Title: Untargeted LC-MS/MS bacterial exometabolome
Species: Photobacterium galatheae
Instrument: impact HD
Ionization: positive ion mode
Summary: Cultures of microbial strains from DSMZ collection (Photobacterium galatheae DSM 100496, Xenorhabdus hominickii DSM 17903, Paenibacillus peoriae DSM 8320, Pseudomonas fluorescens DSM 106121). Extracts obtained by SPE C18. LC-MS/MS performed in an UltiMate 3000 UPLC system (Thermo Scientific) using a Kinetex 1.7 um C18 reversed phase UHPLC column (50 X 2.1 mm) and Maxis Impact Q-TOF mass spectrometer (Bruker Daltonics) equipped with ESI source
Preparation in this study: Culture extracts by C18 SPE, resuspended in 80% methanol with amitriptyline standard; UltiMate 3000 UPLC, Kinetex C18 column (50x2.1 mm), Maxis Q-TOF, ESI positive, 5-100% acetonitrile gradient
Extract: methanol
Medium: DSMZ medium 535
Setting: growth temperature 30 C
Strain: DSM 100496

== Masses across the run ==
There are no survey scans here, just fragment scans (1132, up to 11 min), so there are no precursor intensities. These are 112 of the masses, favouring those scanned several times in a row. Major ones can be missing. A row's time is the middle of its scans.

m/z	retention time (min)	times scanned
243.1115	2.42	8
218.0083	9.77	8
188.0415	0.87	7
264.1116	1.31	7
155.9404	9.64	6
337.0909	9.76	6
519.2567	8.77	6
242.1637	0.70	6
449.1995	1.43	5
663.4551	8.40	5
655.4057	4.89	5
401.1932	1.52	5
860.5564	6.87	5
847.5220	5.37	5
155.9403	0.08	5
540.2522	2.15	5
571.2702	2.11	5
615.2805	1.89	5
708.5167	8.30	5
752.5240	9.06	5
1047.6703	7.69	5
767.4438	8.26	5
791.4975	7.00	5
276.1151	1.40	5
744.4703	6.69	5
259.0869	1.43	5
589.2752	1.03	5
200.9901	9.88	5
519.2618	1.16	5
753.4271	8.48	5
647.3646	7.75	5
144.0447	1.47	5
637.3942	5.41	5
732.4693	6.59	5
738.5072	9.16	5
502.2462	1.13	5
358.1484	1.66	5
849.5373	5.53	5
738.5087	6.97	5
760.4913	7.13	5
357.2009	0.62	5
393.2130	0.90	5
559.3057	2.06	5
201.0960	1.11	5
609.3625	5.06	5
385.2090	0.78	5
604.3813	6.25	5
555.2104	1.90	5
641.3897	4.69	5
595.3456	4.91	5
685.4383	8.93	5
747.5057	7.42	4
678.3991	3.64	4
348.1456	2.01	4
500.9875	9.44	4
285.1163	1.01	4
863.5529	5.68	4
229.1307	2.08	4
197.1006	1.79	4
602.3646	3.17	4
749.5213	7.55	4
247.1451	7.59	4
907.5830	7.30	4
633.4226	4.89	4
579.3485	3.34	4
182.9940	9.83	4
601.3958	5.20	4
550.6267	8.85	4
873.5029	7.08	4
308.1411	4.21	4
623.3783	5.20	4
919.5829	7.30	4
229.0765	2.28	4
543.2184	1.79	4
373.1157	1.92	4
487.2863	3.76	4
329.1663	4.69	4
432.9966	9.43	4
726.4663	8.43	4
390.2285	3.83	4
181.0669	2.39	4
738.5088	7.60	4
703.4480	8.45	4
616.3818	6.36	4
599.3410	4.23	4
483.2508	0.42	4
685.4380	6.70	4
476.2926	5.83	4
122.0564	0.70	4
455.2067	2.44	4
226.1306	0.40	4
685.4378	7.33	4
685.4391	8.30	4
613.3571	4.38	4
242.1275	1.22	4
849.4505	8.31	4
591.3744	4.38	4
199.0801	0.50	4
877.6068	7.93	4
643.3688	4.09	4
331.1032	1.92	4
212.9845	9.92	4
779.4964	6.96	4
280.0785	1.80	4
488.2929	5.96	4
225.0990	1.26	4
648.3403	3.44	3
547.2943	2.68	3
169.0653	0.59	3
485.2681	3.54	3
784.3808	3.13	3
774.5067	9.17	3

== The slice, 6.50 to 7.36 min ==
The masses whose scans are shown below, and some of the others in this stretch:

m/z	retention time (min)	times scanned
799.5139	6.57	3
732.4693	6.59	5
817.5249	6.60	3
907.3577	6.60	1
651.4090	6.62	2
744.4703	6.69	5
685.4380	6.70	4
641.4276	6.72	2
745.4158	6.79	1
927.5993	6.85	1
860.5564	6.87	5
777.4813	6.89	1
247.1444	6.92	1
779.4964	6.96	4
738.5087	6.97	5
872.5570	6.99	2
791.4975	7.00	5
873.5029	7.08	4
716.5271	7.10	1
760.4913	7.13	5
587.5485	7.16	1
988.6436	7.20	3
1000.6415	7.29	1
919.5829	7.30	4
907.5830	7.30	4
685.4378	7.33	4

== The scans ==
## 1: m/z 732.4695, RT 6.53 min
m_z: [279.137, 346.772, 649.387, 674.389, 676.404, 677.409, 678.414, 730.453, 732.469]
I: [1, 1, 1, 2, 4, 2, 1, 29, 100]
Candidate ion formulas, none certain: C41H66NO10+ 0.12. Precursor loses C4H8 to 676.404.

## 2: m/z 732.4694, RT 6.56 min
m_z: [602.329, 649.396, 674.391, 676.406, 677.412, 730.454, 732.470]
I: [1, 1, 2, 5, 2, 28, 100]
Candidate ion formulas, none certain: C41H66NO10+ 0.18. Precursor loses C4H8 to 676.406.

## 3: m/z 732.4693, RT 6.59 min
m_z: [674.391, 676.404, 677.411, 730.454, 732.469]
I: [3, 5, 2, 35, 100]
Candidate ion formulas, none certain: C41H66NO10+ 0.16. Precursor loses C4H8 to 676.404.

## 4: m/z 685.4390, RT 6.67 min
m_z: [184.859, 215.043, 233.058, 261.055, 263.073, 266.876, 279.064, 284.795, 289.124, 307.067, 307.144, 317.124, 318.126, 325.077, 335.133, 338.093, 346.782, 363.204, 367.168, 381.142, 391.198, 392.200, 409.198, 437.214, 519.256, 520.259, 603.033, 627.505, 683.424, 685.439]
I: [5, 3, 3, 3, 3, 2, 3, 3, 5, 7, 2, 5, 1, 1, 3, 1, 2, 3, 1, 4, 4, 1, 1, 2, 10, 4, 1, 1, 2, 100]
The ion is C42H63NaO4P+. Another ion of the same compound would help confirm this.

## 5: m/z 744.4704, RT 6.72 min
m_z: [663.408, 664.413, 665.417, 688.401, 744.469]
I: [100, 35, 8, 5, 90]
Candidate ion formulas, none certain: C42H66NO10+ 0.10.

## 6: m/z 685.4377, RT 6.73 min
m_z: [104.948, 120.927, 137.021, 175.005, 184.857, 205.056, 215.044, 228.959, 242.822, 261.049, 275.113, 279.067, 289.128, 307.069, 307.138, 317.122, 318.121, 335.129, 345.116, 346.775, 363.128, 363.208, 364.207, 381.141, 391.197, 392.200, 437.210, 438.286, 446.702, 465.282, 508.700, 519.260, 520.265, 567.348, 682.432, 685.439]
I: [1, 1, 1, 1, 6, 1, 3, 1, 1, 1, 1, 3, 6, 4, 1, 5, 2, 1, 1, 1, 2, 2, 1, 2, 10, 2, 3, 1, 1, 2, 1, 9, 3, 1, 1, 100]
Tentative composition C42H63NaO4P+. Another ion of the same compound would help confirm this.

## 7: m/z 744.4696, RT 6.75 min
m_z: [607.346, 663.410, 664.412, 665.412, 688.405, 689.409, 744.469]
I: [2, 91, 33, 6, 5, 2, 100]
Candidate ion formulas, none certain: C35H71NO13P+ 0.10.

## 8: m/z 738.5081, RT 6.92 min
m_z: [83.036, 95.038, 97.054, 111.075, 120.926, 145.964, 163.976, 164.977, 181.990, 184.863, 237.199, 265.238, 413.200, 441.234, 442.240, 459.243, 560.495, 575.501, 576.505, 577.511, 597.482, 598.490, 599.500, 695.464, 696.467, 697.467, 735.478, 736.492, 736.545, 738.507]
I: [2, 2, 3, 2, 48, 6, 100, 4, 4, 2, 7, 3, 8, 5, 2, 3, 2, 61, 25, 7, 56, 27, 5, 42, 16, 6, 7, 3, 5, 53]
A weak lead: PE 36:5, C41H72NO8P, [M+H]+.
Peaks: 738.507 = C41H73NO8P+ precursor; 695.464 = C39H68O8P+ loss of C2H5N; 599.500 = C39H67O4+; 575.501 = C37H67O4+; 163.976 = C3H3NO5P+; 145.964 = C3HNO4P+

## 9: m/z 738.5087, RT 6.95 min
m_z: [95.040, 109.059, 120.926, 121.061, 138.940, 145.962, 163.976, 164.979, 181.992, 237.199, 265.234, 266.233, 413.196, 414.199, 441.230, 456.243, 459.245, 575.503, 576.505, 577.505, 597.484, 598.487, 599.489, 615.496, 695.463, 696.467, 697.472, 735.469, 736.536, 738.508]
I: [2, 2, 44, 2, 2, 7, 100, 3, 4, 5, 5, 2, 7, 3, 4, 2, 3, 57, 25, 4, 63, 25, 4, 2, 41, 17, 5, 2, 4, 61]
A weak lead: PE 36:5, C41H72NO8P, [M+H]+.
Peaks: 738.508 = C41H73NO8P+ precursor; 695.463 = C39H68O8P+ loss of C2H5N; 575.503 = C37H67O4+; 163.976 = C3H3NO5P+

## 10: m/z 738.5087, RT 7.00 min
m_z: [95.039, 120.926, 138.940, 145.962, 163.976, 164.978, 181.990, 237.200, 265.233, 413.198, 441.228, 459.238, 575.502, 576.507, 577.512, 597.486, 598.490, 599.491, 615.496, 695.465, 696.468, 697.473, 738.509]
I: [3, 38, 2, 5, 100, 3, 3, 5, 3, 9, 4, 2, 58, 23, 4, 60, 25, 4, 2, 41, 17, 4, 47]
A weak lead: PE 36:5, C41H72NO8P, [M+H]+.
Peaks: 738.509 = C41H73NO8P+ precursor; 695.465 = C39H68O8P+ loss of C2H5N; 575.502 = C37H67O4+; 163.976 = C3H3NO5P+

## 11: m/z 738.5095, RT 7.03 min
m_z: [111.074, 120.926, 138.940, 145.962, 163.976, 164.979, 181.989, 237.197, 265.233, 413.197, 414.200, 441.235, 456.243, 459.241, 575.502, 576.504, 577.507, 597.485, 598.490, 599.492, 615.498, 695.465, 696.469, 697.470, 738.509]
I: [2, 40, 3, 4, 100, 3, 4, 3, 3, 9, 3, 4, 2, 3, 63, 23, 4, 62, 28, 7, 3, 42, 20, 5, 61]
The ion is C39H74NNaO8P+. Class: Glycerophospholipids. Another ion of the same compound would help confirm this.
Peaks: 738.509 = C39H74NNaO8P+ precursor; 695.465 = C37H69NaO8P+ loss of C2H5N; 597.485 = C37H66NaO4+; 145.962 = CH2NNaO4P+

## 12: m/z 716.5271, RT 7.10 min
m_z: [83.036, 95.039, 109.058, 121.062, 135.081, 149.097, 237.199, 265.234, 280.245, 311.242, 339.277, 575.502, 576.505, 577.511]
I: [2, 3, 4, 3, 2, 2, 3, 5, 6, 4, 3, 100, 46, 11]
phosphatidylethanolamine; PE 34:2; C39H74NO8P; [M+H]+. Only the total of carbons and double bonds is known.
Peaks: 575.502 = C37H67O4+

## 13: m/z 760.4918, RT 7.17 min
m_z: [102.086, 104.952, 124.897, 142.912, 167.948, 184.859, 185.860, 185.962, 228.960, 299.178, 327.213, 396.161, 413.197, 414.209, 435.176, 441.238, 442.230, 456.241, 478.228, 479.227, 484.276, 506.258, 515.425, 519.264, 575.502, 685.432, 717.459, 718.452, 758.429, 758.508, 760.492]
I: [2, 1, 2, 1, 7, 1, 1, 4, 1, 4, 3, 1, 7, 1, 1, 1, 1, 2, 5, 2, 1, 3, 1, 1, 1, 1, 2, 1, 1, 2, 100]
Appears at about the same time as scan 12, and together they fit one molecule, C39H74NO8P, as [M+H]+ there and [M+2Na-H]+ here. From this scan alone: Tentative composition C41H72NNaO8P+. This scan alone may not settle the call.

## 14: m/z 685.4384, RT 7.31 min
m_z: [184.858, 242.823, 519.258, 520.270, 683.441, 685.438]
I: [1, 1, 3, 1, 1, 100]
Tentative composition C42H63NaO4P+. Another ion of the same compound would help confirm this.

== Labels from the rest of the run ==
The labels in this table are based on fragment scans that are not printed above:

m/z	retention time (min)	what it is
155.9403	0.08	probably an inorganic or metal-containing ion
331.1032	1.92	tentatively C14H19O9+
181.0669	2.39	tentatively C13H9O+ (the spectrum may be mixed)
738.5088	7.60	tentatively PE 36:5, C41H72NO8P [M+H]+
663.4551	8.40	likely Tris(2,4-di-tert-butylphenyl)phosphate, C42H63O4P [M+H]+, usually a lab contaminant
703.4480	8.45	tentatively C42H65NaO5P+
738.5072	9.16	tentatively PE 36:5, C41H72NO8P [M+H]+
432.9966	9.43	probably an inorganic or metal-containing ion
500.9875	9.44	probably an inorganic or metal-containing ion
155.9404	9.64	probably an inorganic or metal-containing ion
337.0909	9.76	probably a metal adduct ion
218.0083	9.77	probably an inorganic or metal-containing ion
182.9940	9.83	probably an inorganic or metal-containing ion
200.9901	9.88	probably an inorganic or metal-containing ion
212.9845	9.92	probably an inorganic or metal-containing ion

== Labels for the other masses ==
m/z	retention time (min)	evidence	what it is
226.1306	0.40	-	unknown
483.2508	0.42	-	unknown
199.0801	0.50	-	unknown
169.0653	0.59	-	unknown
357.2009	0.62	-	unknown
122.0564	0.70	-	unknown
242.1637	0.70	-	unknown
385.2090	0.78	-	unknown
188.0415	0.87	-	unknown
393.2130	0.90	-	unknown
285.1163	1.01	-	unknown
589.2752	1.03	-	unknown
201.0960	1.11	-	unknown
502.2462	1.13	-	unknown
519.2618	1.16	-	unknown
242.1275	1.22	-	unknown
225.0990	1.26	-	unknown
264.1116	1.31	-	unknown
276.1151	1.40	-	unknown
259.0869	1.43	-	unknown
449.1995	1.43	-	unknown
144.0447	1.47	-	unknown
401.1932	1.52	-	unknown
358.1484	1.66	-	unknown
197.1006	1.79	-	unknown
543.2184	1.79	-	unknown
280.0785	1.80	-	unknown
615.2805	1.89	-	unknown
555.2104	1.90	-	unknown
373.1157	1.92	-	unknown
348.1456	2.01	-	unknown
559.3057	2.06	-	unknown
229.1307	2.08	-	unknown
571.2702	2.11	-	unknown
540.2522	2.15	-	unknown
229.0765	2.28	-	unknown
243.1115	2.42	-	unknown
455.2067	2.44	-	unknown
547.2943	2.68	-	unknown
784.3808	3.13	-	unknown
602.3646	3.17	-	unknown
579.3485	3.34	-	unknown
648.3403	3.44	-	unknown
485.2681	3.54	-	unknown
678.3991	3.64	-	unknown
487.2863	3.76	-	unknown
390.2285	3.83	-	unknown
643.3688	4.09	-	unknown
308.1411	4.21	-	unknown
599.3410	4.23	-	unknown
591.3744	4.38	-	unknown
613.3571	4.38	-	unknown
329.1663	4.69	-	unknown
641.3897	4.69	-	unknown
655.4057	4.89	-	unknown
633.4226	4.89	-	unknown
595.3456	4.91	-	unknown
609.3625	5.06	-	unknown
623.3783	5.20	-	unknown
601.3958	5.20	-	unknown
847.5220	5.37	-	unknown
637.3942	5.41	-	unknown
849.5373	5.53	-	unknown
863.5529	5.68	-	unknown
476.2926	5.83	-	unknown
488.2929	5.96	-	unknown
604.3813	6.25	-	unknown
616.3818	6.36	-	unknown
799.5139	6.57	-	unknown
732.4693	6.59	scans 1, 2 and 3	unknown
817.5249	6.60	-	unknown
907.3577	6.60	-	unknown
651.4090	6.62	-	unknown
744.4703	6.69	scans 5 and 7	unknown
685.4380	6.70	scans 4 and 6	probably C42H63NaO4P+
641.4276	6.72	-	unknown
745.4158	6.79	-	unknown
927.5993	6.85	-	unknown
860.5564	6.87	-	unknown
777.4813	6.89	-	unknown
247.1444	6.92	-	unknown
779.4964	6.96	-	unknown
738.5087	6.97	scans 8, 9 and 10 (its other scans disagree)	tentatively PE 36:5, C41H72NO8P [M+H]+
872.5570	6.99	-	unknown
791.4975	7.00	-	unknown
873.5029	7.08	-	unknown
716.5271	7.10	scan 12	PE 34:2, C39H74NO8P [M+H]+
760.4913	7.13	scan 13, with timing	tentatively C41H72NNaO8P+, though it may just be [M+2Na-H]+ of the molecule that gives 716.5271 (PE 34:2)
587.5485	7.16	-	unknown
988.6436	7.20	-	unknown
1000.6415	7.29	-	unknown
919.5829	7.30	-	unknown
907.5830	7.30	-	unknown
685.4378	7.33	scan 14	tentatively C42H63NaO4P+
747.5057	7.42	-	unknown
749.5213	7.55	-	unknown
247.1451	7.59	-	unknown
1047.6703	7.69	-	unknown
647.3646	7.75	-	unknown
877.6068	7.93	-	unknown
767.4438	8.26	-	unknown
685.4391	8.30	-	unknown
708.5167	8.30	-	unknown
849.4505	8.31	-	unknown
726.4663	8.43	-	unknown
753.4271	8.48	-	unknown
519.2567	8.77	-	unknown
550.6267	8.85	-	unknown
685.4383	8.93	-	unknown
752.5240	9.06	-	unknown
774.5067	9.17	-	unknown